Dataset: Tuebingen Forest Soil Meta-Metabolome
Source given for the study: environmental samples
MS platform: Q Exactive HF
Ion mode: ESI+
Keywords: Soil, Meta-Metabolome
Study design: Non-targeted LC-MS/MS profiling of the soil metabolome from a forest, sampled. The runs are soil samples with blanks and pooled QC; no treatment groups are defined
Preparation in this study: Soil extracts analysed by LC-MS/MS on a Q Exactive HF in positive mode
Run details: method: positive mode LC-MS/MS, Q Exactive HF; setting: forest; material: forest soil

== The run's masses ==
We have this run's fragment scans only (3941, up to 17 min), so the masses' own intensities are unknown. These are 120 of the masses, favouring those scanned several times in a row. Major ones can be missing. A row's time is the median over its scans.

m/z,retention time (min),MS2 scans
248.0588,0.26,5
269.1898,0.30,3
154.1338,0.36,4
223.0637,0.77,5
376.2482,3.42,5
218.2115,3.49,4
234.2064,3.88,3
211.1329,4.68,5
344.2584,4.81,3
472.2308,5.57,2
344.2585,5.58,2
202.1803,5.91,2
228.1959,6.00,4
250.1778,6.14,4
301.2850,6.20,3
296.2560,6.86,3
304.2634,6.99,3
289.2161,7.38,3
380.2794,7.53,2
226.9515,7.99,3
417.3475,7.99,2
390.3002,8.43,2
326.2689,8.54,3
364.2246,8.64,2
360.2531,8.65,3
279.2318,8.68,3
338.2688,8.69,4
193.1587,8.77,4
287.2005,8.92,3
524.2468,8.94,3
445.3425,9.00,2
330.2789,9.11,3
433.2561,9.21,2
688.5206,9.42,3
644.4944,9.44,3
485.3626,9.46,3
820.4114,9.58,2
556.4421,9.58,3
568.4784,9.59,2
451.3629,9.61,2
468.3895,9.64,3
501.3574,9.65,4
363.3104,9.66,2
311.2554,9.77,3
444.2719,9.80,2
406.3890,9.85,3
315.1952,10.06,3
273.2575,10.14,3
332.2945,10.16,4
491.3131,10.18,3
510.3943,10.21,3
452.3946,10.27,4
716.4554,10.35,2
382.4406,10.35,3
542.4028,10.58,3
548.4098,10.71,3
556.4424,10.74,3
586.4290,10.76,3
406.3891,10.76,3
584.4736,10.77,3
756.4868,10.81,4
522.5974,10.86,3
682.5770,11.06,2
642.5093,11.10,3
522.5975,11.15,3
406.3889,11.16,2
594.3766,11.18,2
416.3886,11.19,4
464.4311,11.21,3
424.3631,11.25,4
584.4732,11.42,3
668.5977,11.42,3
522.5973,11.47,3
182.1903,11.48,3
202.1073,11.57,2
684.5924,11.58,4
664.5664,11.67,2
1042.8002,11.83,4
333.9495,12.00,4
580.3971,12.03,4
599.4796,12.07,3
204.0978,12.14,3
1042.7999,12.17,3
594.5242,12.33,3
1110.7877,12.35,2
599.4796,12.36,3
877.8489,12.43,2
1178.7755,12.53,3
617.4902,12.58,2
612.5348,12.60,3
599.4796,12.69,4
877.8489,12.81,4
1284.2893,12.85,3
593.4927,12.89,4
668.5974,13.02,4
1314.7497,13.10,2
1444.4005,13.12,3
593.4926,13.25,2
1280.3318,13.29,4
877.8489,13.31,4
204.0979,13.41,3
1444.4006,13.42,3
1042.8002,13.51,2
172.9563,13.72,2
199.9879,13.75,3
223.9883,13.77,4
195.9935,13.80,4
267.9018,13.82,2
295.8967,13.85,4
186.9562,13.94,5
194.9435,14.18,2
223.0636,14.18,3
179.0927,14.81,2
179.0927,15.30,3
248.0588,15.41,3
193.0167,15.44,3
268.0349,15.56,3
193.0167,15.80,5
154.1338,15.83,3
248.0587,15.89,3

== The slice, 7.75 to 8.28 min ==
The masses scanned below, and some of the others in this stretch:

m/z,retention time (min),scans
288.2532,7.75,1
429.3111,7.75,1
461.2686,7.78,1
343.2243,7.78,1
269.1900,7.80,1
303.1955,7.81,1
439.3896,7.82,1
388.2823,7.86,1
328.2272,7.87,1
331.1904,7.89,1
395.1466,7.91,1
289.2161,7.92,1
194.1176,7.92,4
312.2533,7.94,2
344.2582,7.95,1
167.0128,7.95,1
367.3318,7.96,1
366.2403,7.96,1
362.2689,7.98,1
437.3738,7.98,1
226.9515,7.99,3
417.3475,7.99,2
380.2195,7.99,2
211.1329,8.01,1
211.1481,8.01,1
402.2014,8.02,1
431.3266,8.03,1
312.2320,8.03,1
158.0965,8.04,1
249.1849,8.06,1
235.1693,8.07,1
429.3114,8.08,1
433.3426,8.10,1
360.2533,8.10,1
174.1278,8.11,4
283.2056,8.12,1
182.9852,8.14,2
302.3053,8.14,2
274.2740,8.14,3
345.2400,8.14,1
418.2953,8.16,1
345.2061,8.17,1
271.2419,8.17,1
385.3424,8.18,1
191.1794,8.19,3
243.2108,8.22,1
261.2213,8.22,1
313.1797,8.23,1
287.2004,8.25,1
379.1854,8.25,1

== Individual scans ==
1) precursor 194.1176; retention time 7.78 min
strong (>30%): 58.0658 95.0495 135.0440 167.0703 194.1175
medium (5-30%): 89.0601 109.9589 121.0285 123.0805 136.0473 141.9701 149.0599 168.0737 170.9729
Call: Ion C11H16NO2+, likely [M+H]+ of C11H15NO2; structure open.
Peaks:
- m/z 58.0658 C3H8N+
- m/z 95.0495 C6H7O+ loss of C5H9NO
- m/z 121.0285 C7H5O2+ loss of C4H11N
- m/z 123.0805 C8H11O+ loss of C3H5NO
- m/z 135.0440 C8H7O2+ loss of C3H9N
- m/z 149.0599 C9H9O2+ loss of C2H7N
- m/z 194.1175 precursor

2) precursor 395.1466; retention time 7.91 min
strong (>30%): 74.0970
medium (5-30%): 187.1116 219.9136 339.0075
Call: Best ion formula, uncertain: C21H24NaO6+. This ion alone may not settle the call. Some main peaks are unassigned, so the spectrum may be mixed.

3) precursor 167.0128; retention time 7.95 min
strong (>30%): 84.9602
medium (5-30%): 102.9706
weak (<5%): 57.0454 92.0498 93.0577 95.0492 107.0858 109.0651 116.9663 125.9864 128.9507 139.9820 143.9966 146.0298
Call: Likely inorganic or metal-containing ion.

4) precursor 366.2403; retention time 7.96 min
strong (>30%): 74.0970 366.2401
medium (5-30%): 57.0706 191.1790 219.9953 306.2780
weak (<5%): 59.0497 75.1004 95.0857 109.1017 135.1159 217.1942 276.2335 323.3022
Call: Ion C22H33NNaO2+, likely [M+Na]+ of C22H33NO2; structure open. This ion alone may not settle the call.
Peaks:
- m/z 57.0706 C4H9+
- m/z 74.0970 C4H12N+
- m/z 191.1790 C14H23+
- m/z 366.2401 precursor

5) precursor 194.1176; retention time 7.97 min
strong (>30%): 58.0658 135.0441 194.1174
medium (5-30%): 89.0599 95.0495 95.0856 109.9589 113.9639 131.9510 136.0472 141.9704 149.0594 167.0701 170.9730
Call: Ion C11H16NO2+, likely [M+H]+ of C11H15NO2; structure open.
Peaks:
- m/z 58.0658 C3H8N+
- m/z 95.0495 C6H7O+ loss of C5H9NO
- m/z 95.0856 C7H11+ loss of C4H5NO2
- m/z 135.0441 C8H7O2+ loss of C3H9N
- m/z 149.0594 C9H9O2+ loss of C2H7N
- m/z 194.1174 precursor

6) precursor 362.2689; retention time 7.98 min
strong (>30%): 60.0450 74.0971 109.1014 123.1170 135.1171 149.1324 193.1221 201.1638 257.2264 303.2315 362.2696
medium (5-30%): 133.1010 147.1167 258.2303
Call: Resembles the [M+CH3CN+H]+ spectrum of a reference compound (C=CC1(C)C=C2C(O)CC3C(C)(C(=O)O)CCCC3(C)C2CC1, m/z 360.2533); the precursor differs by +H2. Formula C20H32O3, [M+CH3CN+H]+. The scaffold is a hypothesis.
Peaks:
- m/z 109.1014 C8H13+
- m/z 123.1170 C9H15+
- m/z 133.1010 C10H13+
- m/z 135.1171 C10H15+
- m/z 147.1167 C11H15+
- m/z 149.1324 C11H17+
- m/z 193.1221 C12H17O2+
- m/z 201.1638 C15H21+
- m/z 257.2264 C19H29+
- m/z 303.2315 C20H31O2+ loss of C2H5NO
- m/z 362.2696 precursor

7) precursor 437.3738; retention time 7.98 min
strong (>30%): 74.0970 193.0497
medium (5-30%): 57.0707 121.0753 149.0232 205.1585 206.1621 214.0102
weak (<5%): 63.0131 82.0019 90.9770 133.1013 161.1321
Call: The ion is C26H49N2O3+. This ion alone may not settle the call.
Peaks:
- m/z 57.0707 C4H9+
- m/z 74.0970 C4H12N+
- m/z 121.0753 C7H9N2+
- m/z 133.1013 C10H13+
- m/z 149.0232 C8H5O3+
- m/z 161.1321 C12H17+
- m/z 205.1585 C14H21O+

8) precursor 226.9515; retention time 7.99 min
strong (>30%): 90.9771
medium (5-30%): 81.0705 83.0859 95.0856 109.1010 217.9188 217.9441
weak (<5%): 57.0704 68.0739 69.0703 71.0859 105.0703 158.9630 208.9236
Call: Likely salt cluster ion.

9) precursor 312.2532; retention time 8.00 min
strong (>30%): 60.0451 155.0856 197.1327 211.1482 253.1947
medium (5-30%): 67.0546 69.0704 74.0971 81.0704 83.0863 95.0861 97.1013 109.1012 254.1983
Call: The ion is C18H34NO3+. A better scan would help confirm this.
Peaks:
- m/z 60.0451 C2H6NO+
- m/z 67.0546 C5H7+
- m/z 69.0704 C5H9+
- m/z 74.0971 C4H12N+
- m/z 81.0704 C6H9+
- m/z 83.0863 C6H11+
- m/z 95.0861 C7H11+
- m/z 97.1013 C7H13+
- m/z 109.1012 C8H13+
- m/z 155.0856 C12H11+

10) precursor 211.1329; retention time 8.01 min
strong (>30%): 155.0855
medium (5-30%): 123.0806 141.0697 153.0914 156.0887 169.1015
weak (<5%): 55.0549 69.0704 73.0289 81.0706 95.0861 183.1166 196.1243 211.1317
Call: Ion C12H19O3+, likely [M+H]+ of C12H18O3; structure open.

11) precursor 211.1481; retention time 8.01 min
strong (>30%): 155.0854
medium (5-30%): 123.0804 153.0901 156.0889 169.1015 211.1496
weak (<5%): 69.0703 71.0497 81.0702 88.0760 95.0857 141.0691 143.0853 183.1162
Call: The ion is C16H19+.
Peaks:
- m/z 141.0691 C11H9+ loss of C5H10
- m/z 155.0854 C12H11+ loss of C4H8
- m/z 169.1015 C13H13+ loss of C3H6
- m/z 211.1496 precursor

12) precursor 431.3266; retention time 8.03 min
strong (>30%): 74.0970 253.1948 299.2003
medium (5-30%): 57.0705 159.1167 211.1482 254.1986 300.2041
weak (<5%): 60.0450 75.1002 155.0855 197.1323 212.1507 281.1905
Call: Best ion formula, uncertain: C26H43N2O3+.
Peaks:
- m/z 57.0705 C4H9+
- m/z 60.0450 C2H6NO+
- m/z 74.0970 C4H12N+
- m/z 159.1167 C12H15+
- m/z 211.1482 C16H19+
- m/z 253.1948 C19H25+
- m/z 299.2003 C20H27O2+

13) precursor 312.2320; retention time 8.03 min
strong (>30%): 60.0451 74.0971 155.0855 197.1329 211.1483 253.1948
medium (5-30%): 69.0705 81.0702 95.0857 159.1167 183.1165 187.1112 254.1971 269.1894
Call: The ion is C21H30NO+.
Peaks:
- m/z 60.0451 C2H6NO+
- m/z 69.0705 C5H9+
- m/z 74.0971 C4H12N+
- m/z 81.0702 C6H9+
- m/z 95.0857 C7H11+
- m/z 155.0855 C12H11+
- m/z 159.1167 C12H15+
- m/z 183.1165 C14H15+
- m/z 187.1112 C13H15O+
- m/z 197.1329 C15H17+
- m/z 211.1483 C16H19+
- m/z 253.1948 C19H25+ loss of C2H5NO
- m/z 269.1894 C19H25O+ loss of C2H5N

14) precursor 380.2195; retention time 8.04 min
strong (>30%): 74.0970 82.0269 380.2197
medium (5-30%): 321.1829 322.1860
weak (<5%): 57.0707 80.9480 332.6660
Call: Best ion formula, uncertain: C22H31NNaO3+.
Peaks:
- m/z 57.0707 C4H9+
- m/z 74.0970 C4H12N+
- m/z 82.0269 C2H5NNaO+
- m/z 321.1829 C20H26NaO2+ loss of C2H5NO
- m/z 380.2197 precursor

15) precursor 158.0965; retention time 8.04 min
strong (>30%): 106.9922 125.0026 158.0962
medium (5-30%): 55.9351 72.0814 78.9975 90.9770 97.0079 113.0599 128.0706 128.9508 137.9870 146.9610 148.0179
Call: Formula: undetermined. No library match.

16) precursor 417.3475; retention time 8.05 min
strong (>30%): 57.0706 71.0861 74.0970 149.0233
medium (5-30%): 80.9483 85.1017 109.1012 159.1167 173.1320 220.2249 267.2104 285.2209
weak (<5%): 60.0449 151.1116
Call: Low-mass fragments fit 159.1167 C12H15+, 109.1012 C8H13+, 85.1017 C6H13+. Formula: undetermined. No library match.

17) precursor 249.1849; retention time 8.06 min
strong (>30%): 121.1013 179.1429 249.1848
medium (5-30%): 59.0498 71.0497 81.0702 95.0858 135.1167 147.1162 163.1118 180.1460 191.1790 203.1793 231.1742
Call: Ion C16H25O2+, likely [M+H]+ of C16H24O2; structure open.
Peaks:
- m/z 59.0498 C3H7O+
- m/z 71.0497 C4H7O+
- m/z 81.0702 C6H9+
- m/z 95.0858 C7H11+
- m/z 121.1013 C9H13+
- m/z 135.1167 C10H15+
- m/z 147.1162 C11H15+
- m/z 163.1118 C11H15O+ loss of C5H10O
- m/z 179.1429 C12H19O+ loss of C4H6O
- m/z 191.1790 C14H23+ loss of C2H2O2
- m/z 203.1793 C15H23+ loss of CH2O2
- m/z 231.1742 C16H23O+ loss of H2O
- m/z 249.1848 precursor

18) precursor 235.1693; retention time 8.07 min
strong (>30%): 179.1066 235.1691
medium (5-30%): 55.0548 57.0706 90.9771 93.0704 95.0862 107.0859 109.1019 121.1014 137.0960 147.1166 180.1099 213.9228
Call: Ion C15H23O2+, likely [M+H]+ of C15H22O2; structure open.
Possible structures for C15H22O2 [M+H]+ (probability):
- 3,5-Ditert-butyl-4-hydroxybenzaldehyde, CC(C)(C)c1cc(C=O)cc(C(C)(C)C)c1O (48%)
- other (52%)
Peaks:
- m/z 55.0548 C4H7+
- m/z 57.0706 C4H9+
- m/z 93.0704 C7H9+
- m/z 95.0862 C7H11+
- m/z 107.0859 C8H11+
- m/z 109.1019 C8H13+
- m/z 121.1014 C9H13+
- m/z 137.0960 C9H13O+ loss of C6H10O
- m/z 147.1166 C11H15+ loss of C4H8O2
- m/z 179.1066 C11H15O2+ loss of C4H8
- m/z 235.1691 precursor

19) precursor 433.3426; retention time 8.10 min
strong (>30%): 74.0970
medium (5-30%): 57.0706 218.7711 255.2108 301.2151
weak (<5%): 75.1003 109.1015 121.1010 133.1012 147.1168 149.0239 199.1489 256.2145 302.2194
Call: Best ion formula, uncertain: C26H45N2O3+.
Peaks:
- m/z 57.0706 C4H9+
- m/z 74.0970 C4H12N+
- m/z 147.1168 C11H15+
- m/z 255.2108 C19H27+

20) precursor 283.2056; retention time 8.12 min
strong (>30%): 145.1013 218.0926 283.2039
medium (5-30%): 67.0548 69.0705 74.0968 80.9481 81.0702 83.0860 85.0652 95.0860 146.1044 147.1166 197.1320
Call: Low-mass fragments fit 147.1166 C11H15+, 145.1013 C11H13+, 95.0860 C7H11+, 85.0652 C5H9O+, 83.0860 C6H11+, 81.0702 C6H9+, 74.0968 C4H12N+. Formula: undetermined. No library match.

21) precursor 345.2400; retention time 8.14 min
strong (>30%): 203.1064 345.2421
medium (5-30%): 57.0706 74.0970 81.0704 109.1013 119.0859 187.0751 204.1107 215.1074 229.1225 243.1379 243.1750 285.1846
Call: Best ion formula, uncertain: C20H34NaO3+. A better scan would help confirm this.

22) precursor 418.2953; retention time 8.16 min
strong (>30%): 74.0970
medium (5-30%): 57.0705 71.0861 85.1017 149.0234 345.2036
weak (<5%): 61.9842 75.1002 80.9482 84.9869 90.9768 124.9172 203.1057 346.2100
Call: The ion is C25H40NO4+.
Peaks:
- m/z 57.0705 C4H9+
- m/z 71.0861 C5H11+
- m/z 74.0970 C4H12N+
- m/z 85.1017 C6H13+
- m/z 149.0234 C8H5O3+

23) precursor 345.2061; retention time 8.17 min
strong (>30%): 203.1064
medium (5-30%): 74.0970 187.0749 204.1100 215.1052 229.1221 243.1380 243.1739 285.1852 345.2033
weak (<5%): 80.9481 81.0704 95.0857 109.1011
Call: Ion C21H29O4+, likely [M+H]+ of C21H28O4; structure open. Likely class: Prenol lipids.
Peaks:
- m/z 95.0857 C7H11+
- m/z 187.0749 C12H11O2+
- m/z 203.1064 C13H15O2+
- m/z 229.1221 C15H17O2+
- m/z 243.1380 C16H19O2+
- m/z 243.1739 C17H23O+
- m/z 285.1852 C19H25O2+ loss of C2H4O2
- m/z 345.2033 precursor

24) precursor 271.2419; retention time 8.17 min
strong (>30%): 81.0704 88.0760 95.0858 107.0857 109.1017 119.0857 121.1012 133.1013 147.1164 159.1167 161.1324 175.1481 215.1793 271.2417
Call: Neutral losses: C4H8 to 215.1793. Low-mass fragments fit 161.1324 C12H17+, 159.1167 C12H15+, 133.1013 C10H13+, 121.1012 C9H13+, 119.0857 C9H11+, 109.1017 C8H13+, 107.0857 C8H11+, 95.0858 C7H11+, 81.0704 C6H9+. Formula: undetermined. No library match.

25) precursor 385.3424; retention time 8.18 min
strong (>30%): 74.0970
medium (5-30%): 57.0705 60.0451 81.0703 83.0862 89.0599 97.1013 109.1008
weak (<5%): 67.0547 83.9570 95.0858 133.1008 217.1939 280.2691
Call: Best ion formula, uncertain: C22H45N2O3+. This ion alone may not settle the call.
Peaks:
- m/z 57.0705 C4H9+
- m/z 60.0451 C2H6NO+
- m/z 67.0547 C5H7+
- m/z 74.0970 C4H12N+
- m/z 81.0703 C6H9+
- m/z 83.0862 C6H11+
- m/z 95.0858 C7H11+
- m/z 97.1013 C7H13+
- m/z 109.1008 C8H13+
- m/z 133.1008 C10H13+

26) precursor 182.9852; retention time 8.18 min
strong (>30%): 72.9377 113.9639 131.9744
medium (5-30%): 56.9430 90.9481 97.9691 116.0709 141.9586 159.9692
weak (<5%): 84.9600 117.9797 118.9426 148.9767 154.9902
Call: Likely inorganic or metal-containing ion.

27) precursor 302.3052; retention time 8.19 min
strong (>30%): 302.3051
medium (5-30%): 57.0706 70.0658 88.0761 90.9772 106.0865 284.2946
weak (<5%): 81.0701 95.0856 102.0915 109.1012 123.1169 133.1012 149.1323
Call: The ion is C18H40NO2+.
Peaks:
- m/z 57.0706 C4H9+
- m/z 81.0701 C6H9+
- m/z 95.0856 C7H11+
- m/z 109.1012 C8H13+
- m/z 123.1169 C9H15+
- m/z 149.1323 C11H17+
- m/z 284.2946 C18H38NO+ loss of H2O
- m/z 302.3051 precursor

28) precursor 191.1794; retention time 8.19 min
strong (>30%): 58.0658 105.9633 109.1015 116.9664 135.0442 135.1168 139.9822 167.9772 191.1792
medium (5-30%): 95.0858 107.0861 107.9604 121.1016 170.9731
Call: Best ion formula, uncertain: C14H23+. Some main peaks are unassigned, so the spectrum may be mixed.

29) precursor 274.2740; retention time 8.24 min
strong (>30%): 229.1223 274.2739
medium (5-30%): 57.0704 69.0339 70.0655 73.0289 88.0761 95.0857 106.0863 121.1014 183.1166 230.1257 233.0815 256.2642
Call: Best ion formula, uncertain: C16H36NO2+.
Peaks:
- m/z 57.0704 C4H9+
- m/z 69.0339 C4H5O+
- m/z 73.0289 C3H5O2+
- m/z 95.0857 C7H11+
- m/z 121.1014 C9H13+
- m/z 256.2642 C16H34NO+ loss of H2O
- m/z 274.2739 precursor

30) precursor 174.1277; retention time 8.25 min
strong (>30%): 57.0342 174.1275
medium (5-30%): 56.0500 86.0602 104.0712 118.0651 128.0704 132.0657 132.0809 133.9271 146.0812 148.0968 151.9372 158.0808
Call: Best ion formula, uncertain: C12H16N+.

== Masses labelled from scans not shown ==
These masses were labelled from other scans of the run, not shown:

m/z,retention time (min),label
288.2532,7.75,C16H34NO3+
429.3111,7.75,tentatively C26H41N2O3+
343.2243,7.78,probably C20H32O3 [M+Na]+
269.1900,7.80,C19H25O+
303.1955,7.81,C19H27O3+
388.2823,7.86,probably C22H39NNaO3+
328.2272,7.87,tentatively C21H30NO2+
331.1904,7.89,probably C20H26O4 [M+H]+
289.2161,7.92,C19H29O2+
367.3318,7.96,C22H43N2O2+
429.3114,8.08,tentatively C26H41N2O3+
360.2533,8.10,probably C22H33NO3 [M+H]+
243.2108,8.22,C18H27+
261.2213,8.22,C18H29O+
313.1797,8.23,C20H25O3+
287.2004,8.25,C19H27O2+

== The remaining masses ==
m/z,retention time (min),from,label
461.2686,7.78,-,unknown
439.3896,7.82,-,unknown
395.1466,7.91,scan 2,tentatively C21H24NaO6+ (the spectrum may be mixed)
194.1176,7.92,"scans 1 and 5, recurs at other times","probably C11H15NO2 [M+H]+ (perhaps background, or a peak's tail)"
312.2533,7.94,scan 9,probably C18H34NO3+
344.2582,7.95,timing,probably [M+H]+ of the molecule that gives 366.2403 (C22H33NO2)
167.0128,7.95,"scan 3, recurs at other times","probably an inorganic or metal-containing ion (perhaps background, or a peak's tail)"
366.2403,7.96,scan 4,probably C22H33NO2 [M+Na]+
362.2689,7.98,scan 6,probably C20H32O3 [M+CH3CN+H]+
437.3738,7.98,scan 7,probably C26H49N2O3+
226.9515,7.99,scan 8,probably a salt cluster ion
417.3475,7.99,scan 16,unknown
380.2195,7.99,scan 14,tentatively C22H31NNaO3+
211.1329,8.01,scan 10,probably C12H18O3 [M+H]+
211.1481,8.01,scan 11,C16H19+
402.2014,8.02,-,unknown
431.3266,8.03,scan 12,tentatively C26H43N2O3+
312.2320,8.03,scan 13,C21H30NO+
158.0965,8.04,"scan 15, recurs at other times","unknown (perhaps background, or a peak's tail)"
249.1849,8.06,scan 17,probably C16H24O2 [M+H]+
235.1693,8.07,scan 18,probably C15H22O2 [M+H]+
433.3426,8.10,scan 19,tentatively C26H45N2O3+
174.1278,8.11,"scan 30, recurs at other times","tentatively C12H16N+ (perhaps background, or a peak's tail)"
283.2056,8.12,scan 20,unknown
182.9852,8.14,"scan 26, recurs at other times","probably an inorganic or metal-containing ion (perhaps background, or a peak's tail)"
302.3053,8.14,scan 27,C18H40NO2+
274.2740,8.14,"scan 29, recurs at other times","tentatively C16H36NO2+ (perhaps background, or a peak's tail)"
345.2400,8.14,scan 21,tentatively C20H34NaO3+
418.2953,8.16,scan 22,C25H40NO4+
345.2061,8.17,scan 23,probably C21H28O4 [M+H]+
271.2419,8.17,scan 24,unknown
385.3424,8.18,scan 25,tentatively C22H45N2O3+
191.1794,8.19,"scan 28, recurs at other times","tentatively C14H23+ (the spectrum may be mixed) (perhaps background, or a peak's tail)"
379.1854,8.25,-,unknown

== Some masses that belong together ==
- At 7.96 min, 2 masses probably come from one molecule, C22H33NO2: 366.2403 [M+Na]+ and 344.2582 [M+H]+.